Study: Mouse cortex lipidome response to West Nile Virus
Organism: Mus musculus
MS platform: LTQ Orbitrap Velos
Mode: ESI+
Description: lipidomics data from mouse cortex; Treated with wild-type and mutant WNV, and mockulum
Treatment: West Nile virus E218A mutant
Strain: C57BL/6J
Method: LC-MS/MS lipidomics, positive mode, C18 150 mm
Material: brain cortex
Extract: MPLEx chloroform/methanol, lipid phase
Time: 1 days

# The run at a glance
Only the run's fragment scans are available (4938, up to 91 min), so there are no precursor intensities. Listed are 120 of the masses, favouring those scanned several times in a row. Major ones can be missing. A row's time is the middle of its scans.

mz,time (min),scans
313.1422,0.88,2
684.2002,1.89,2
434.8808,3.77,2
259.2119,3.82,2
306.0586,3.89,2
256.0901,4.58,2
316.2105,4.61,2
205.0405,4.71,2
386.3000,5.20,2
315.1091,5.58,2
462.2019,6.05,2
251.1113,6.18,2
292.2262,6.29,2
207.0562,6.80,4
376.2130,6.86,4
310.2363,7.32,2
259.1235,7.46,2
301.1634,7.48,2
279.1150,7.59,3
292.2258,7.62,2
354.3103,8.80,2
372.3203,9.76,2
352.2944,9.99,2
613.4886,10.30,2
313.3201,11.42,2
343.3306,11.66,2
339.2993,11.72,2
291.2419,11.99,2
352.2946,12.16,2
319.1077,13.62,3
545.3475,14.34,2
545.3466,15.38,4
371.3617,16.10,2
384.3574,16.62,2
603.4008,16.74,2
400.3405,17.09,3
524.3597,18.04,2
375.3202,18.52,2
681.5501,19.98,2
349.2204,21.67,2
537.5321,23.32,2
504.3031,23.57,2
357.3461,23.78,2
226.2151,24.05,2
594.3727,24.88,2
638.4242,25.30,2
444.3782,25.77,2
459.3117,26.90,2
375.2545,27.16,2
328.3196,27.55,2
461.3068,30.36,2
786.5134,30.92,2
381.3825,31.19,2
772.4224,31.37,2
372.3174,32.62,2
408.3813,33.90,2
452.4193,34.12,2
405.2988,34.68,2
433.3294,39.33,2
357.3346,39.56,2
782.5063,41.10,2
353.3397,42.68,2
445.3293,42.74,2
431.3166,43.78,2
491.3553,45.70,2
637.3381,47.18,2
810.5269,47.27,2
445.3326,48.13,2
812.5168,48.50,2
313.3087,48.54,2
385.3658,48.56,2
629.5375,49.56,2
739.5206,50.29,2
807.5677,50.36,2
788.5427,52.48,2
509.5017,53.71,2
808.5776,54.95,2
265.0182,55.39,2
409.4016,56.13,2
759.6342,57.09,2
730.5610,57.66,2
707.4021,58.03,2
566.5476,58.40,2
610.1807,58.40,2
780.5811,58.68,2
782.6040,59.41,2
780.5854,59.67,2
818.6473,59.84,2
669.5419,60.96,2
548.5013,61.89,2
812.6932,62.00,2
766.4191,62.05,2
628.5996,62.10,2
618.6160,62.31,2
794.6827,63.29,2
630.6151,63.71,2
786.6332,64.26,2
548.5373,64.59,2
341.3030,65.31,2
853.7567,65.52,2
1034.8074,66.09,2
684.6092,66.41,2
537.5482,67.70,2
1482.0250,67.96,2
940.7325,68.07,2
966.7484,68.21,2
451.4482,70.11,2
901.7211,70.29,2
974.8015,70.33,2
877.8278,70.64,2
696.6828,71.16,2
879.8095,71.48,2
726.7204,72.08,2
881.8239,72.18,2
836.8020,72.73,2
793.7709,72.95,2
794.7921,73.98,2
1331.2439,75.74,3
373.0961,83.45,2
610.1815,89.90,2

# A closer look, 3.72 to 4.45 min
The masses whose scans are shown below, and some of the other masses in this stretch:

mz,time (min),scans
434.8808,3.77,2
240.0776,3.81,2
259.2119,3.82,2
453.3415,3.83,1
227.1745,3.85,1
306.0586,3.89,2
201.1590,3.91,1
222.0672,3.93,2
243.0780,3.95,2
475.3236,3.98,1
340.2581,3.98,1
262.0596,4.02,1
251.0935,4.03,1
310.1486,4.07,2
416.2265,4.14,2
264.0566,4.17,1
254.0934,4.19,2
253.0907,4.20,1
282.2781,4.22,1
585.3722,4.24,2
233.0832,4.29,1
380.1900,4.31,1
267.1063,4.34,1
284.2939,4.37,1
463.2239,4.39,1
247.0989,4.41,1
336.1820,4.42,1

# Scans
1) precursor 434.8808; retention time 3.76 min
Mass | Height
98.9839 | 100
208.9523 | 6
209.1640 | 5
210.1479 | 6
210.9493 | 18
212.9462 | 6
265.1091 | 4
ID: Reads as inorganic or metal-containing ion.

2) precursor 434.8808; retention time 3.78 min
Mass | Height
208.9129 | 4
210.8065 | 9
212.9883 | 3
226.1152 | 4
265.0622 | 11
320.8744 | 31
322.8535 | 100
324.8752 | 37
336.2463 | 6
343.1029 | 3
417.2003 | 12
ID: Reads as inorganic or metal-containing ion. This scan alone may not settle the call.

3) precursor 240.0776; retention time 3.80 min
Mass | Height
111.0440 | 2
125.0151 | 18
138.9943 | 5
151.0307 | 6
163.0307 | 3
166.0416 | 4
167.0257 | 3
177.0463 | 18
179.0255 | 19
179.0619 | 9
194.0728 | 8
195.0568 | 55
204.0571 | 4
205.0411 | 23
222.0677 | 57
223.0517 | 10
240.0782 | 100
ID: Likely Hydroxynorketamine, NC1(c2ccccc2Cl)CCCC(O)C1=O (C12H14ClNO2, [M+H]+). Class: Benzene and substituted derivatives.
Annotated peaks: 125.0151 C7H6Cl+ chlorobenzyl | 138.9943 C7H4ClO+ | 151.0307 C9H8Cl+ (loss of C3H7NO2) | 163.0307 C10H8Cl+ (loss of C2H7NO2) | 166.0416 C9H9ClN+ (loss of C3H6O2) | 167.0257 C9H8ClO+ (loss of C3H7NO) | 177.0463 C11H10Cl+ (loss of CH5NO2) | 179.0255 C10H8ClO+ (loss of C2H7NO) | 179.0619 C11H12Cl+ (loss of CH3NO2) | 194.0728 C11H13ClN+ (loss of CH2O2) | 195.0568 C11H12ClO+ (loss of CH3NO) | 204.0571 C12H11ClN+ (loss of 2 H2O) | 205.0411 C12H10ClO+ (loss of H2O + NH3) | 222.0677 C12H13ClNO+ (loss of H2O) | 223.0517 C12H12ClO2+ (loss of NH3) | 240.0782 precursor
Candidates for C12H14ClNO2 [M+H]+, with the chance of each: Hydroxynorketamine, NC1(c2ccccc2Cl)CCCC(O)C1=O, p=0.72 | 2-amino-2-(2-chlorophenyl)-5-hydroxycyclohexan-1-one, NC1(c2ccccc2Cl)CCC(O)CC1=O, p=0.05 | not listed, p=0.23

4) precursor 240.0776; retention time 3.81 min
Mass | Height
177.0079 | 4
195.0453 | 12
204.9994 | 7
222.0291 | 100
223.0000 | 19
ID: Ion formula C12H15ClNO2+; adduct and structure open. This scan alone may not settle the call. Much of the strong signal is not assigned to this ion.

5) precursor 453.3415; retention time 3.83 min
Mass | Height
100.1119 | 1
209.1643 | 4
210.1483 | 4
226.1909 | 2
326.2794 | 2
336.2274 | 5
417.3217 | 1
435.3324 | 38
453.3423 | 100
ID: [M+H]+ of C24H44N4O4; best candidate, uncertain: O=C1CCCCC(=O)NCCCCCCNC(=O)CCCCC(=O)NCCCCCCN1. Class: Lactams.
Annotated peaks: 209.1643 C12H21N2O+ | 210.1483 C12H20NO2+ | 226.1909 C12H24N3O+ | 326.2794 C18H36N3O2+ | 336.2274 C18H30N3O3+ | 435.3324 C24H43N4O3+ (loss of H2O) | 453.3423 precursor
Candidates for C24H44N4O4 [M+H]+, with the chance of each: O=C1CCCCC(=O)NCCCCCCNC(=O)CCCCC(=O)NCCCCCCN1, p=0.63 | O=C1CCCCCNC(=O)CCCCCNC(=O)CCCCCNC(=O)CCCCCN1, p=0.08 | not listed, p=0.29

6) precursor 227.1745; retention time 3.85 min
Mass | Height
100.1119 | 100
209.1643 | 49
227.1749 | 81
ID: Ion formula C12H23N2O2+; adduct and structure open.
Annotated peaks: 100.1119 C6H14N+ | 209.1643 C12H21N2O+ (loss of H2O) | 227.1749 precursor

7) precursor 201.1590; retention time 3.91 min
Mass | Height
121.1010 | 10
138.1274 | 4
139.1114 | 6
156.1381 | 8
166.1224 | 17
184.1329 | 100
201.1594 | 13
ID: Tentatively decanediamide, NC(=O)CCCCCCCCC(N)=O or a related isomer (C10H20N2O2, [M+H]+).
Annotated peaks: 121.1010 C9H13+ | 139.1114 C9H15O+ (loss of CH6N2O) | 156.1381 C9H18NO+ (loss of CH3NO) | 166.1224 C10H16NO+ (loss of H2O + NH3) | 184.1329 C10H18NO2+ (loss of NH3) | 201.1594 precursor
Candidates for C10H20N2O2 [M+H]+, with the chance of each: decanediamide, NC(=O)CCCCCCCCC(N)=O, p=0.37 | 2-methylnonanediamide, CC(CCCCCCC(N)=O)C(N)=O, p=0.03 | not listed, p=0.60

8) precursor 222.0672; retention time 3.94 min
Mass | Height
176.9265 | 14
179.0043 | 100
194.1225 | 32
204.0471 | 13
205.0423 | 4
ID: Ion formula C12H13ClNO+; adduct and structure open. This scan alone may not settle the call. Much of the strong signal is not assigned to this ion.

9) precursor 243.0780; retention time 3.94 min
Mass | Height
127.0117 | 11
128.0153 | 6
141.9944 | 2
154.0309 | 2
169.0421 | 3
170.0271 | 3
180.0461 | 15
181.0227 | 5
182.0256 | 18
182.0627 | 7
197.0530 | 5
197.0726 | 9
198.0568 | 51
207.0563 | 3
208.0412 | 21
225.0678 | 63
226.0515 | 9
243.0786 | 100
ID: Neutral losses: NH3 to 226.0515, H2O to 225.0678, H2O + NH3 to 208.0412, CH3NO to 198.0568.

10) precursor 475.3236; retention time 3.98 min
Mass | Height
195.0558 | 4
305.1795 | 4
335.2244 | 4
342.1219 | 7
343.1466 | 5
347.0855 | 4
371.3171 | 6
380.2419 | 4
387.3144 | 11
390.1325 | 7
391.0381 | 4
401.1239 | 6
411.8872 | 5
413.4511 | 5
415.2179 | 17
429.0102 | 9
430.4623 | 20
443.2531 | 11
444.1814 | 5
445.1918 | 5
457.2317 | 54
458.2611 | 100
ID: Tentative composition C24H44N4NaO4+. Another ion of the same compound would help confirm this.

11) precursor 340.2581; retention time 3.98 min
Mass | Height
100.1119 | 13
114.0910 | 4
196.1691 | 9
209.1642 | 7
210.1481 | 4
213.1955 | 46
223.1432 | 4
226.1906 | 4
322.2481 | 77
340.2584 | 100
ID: C18H34N3O3+; most likely C18H33N3O3 as [M+H]+. No structure assigned.
Annotated peaks: 100.1119 C6H14N+ | 114.0910 C6H12NO+ | 196.1691 C12H22NO+ | 209.1642 C12H21N2O+ | 210.1481 C12H20NO2+ | 213.1955 C12H25N2O+ | 223.1432 C12H19N2O2+ | 226.1906 C12H24N3O+ | 322.2481 C18H32N3O2+ (loss of H2O) | 340.2584 precursor
Candidates for C18H33N3O3 [M+H]+, with the chance of each: O=C1CCCCCNC(=O)CCCCC(=O)NCCCCCCN1 (in silico), p=0.17 | O=C1CCCCCNC(=O)CCCCCNC(=O)CCCCCN1, p=0.12 | not listed, p=0.71

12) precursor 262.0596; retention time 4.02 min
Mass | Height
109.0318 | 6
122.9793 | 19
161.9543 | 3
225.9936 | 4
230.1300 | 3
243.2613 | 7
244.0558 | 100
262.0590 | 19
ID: Ion formula C12H14ClNNaO2+; adduct and structure open. Another ion of the same compound would help confirm this. Much of the strong signal is not assigned to this ion.

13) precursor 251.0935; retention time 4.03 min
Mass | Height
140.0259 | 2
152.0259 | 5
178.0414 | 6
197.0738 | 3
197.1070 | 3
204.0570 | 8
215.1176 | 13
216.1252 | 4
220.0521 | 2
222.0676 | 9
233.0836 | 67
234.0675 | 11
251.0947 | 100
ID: C13H16ClN2O+; most likely C13H15ClN2O as [M+H]+. No structure assigned.
Annotated peaks: 152.0259 C8H7ClN+ (loss of C5H9NO) | 178.0414 C10H9ClN+ (loss of C3H7NO) | 197.1070 C13H13N2+ | 204.0570 C12H11ClN+ (loss of CH5NO) | 215.1176 C13H15N2O+ (loss of HCl) | 222.0676 C12H13ClNO+ (loss of CH3N) | 233.0836 C13H14ClN2+ (loss of H2O) | 234.0675 C13H13ClNO+ (loss of NH3) | 251.0947 precursor

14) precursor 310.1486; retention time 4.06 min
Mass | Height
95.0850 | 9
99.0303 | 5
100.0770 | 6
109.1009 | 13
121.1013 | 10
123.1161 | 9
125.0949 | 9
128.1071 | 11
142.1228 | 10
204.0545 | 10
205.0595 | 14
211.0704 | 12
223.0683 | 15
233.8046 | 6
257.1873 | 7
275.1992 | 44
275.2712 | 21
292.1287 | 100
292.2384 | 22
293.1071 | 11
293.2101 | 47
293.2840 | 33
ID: Low-mass fragments fit 142.1228 C8H16NO+, 128.1071 C7H14NO+, 121.1013 C9H13+, 109.1009 C8H13+, 95.0850 C7H11+.

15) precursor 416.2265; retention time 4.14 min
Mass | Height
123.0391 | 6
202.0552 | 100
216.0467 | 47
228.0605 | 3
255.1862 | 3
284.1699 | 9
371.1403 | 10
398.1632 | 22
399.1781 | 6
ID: C20H34NO8+; most likely C20H33NO8 as [M+H]+. No structure assigned. This scan alone may not settle the call.
Annotated peaks: 202.0552 C4H12NO8+ | 284.1699 C11H26NO7+
Candidates for C20H33NO8 [M+H]+, with the chance of each: COC(=O)CCC(=O)OC1CC(C)(C)N(CCOC(=O)CCC(=O)O)C(C)(C)C1 (in silico), p=0.17 | not listed, p=0.83

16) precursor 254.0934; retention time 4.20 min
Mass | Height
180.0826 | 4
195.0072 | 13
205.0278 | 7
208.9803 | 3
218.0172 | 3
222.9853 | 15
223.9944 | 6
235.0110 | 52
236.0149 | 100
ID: Ion formula C13H17ClNO2+; adduct and structure open. This scan alone may not settle the call. Much of the strong signal is not assigned to this ion.

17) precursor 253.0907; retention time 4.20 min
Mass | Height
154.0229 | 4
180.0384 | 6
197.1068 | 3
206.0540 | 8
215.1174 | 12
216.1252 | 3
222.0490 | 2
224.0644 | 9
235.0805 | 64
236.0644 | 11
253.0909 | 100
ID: Neutral losses: NH3 to 236.0644, H2O to 235.0805. Formula candidates: C8H14N4NaO4+, score 0.11.

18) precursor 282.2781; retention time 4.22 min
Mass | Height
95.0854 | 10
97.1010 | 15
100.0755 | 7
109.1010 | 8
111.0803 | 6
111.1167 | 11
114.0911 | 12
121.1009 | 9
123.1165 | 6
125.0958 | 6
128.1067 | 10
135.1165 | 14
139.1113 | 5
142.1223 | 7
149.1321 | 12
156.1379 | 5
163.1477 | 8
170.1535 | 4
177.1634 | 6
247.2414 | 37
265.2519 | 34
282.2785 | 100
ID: Tentatively the lipid FA 18:1 amide (C18H35NO, [M+H]+).
Annotated peaks: 95.0854 C7H11+ | 97.1010 C7H13+ | 100.0755 C5H10NO+ | 109.1010 C8H13+ | 111.0803 C7H11O+ | 111.1167 C8H15+ | 114.0911 C6H12NO+ | 121.1009 C9H13+ | 123.1165 C9H15+ | 125.0958 C8H13O+ | 128.1067 C7H14NO+ | 135.1165 C10H15+ | 139.1113 C9H15O+ | 142.1223 C8H16NO+ | 149.1321 C11H17+ | 156.1379 C9H18NO+ | 170.1535 C10H20NO+ | 247.2414 C18H31+ (loss of H2O + NH3) | 265.2519 C18H33O+ (loss of NH3) | 282.2785 precursor

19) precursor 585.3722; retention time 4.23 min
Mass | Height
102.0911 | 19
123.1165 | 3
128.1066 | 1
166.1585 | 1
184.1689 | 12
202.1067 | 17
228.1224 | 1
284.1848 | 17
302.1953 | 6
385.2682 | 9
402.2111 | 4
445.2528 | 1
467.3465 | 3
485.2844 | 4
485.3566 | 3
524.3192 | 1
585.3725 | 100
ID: Tentative composition C30H53N2O9+.
Annotated peaks: 102.0911 C5H12NO+ | 123.1165 C9H15+ | 128.1066 C7H14NO+ | 166.1585 C11H20N+ | 184.1689 C11H22NO+ | 202.1067 C9H16NO4+ | 228.1224 C11H18NO4+ | 284.1848 C15H26NO4+ | 302.1953 C15H28NO5+ | 385.2682 C20H37N2O5+ | 402.2111 C19H32NO8+ | 445.2528 C21H37N2O8+ | 467.3465 C26H47N2O5+ | 485.2844 C24H41N2O8+ | 485.3566 C26H49N2O6+ | 585.3725 precursor

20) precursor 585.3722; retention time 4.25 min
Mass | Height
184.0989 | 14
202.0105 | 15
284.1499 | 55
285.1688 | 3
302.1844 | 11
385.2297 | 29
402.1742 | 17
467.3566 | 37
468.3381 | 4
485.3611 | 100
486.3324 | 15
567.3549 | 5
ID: Tentative composition C30H53N2O9+. This scan alone may not settle the call.

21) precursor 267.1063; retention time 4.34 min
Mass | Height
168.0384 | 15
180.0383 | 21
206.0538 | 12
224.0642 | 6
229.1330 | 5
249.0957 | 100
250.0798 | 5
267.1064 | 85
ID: Neutral losses: H2O to 249.0957. Formula candidates: C9H16N4NaO4+, score 0.08.

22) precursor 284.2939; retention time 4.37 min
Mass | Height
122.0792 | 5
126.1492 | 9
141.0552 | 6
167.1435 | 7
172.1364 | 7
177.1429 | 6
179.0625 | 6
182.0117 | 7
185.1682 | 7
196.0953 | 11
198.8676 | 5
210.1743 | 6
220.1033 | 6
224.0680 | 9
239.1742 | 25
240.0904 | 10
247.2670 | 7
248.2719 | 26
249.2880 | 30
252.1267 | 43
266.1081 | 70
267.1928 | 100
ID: Tentative composition C18H38NO+.

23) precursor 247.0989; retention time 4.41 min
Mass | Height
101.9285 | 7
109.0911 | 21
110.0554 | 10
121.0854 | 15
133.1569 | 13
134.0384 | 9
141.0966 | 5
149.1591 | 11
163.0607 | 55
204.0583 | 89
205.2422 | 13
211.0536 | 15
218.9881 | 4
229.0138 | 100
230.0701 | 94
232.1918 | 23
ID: Tentative composition C14H16ClN2+. Another ion of the same compound would help confirm this.

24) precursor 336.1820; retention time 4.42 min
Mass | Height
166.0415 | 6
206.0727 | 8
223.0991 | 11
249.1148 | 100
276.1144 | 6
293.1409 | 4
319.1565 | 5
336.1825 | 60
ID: C18H27ClN3O+; most likely C18H26ClN3O as [M+H]+. No structure assigned.
Annotated peaks: 166.0415 C9H9ClN+ | 206.0727 C12H13ClN+ | 223.0991 C12H16ClN2+ | 249.1148 C14H18ClN2+ (loss of C4H9NO) | 276.1144 C16H19ClNO+ (loss of C2H8N2) | 293.1409 C16H22ClN2O+ (loss of C2H5N) | 319.1565 C18H24ClN2O+ (loss of NH3) | 336.1825 precursor

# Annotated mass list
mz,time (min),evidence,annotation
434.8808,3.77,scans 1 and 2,probably an inorganic or metal-containing ion
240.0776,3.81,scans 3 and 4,"likely Hydroxynorketamine, C12H14ClNO2 [M+H]+"
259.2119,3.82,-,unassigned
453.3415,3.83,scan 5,"tentatively O=C1CCCCC(=O)NCCCCCCNC(=O)CCCCC(=O)NCCCCCCN1, C24H44N4O4 [M+H]+, usually a lab contaminant"
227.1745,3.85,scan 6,C12H23N2O2+
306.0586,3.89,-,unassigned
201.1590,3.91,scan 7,"tentatively decanediamide or an isomer, C10H20N2O2 [M+H]+"
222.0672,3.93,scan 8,probably C12H13ClNO+ (the spectrum may be mixed)
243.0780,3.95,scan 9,unassigned
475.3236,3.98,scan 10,tentatively C24H44N4NaO4+
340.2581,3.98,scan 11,probably C18H33N3O3 [M+H]+
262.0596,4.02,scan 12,probably C12H14ClNNaO2+ (the spectrum may be mixed)
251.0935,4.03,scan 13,probably C13H15ClN2O [M+H]+
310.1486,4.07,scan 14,unassigned
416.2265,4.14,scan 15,probably C20H33NO8 [M+H]+
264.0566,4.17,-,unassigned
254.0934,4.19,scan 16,probably C13H17ClNO2+ (the spectrum may be mixed)
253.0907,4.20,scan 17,unassigned
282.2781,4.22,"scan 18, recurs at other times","tentatively FA 18:1 amide, C18H35NO [M+H]+, usually a lab contaminant (perhaps background, or a peak's tail)"
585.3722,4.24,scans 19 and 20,tentatively C30H53N2O9+
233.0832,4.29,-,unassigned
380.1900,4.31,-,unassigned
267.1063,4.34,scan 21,unassigned
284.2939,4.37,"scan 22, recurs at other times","tentatively C18H38NO+ (perhaps background, or a peak's tail)"
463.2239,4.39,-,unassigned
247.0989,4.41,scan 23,tentatively C14H16ClN2+
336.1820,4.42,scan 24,probably C18H26ClN3O [M+H]+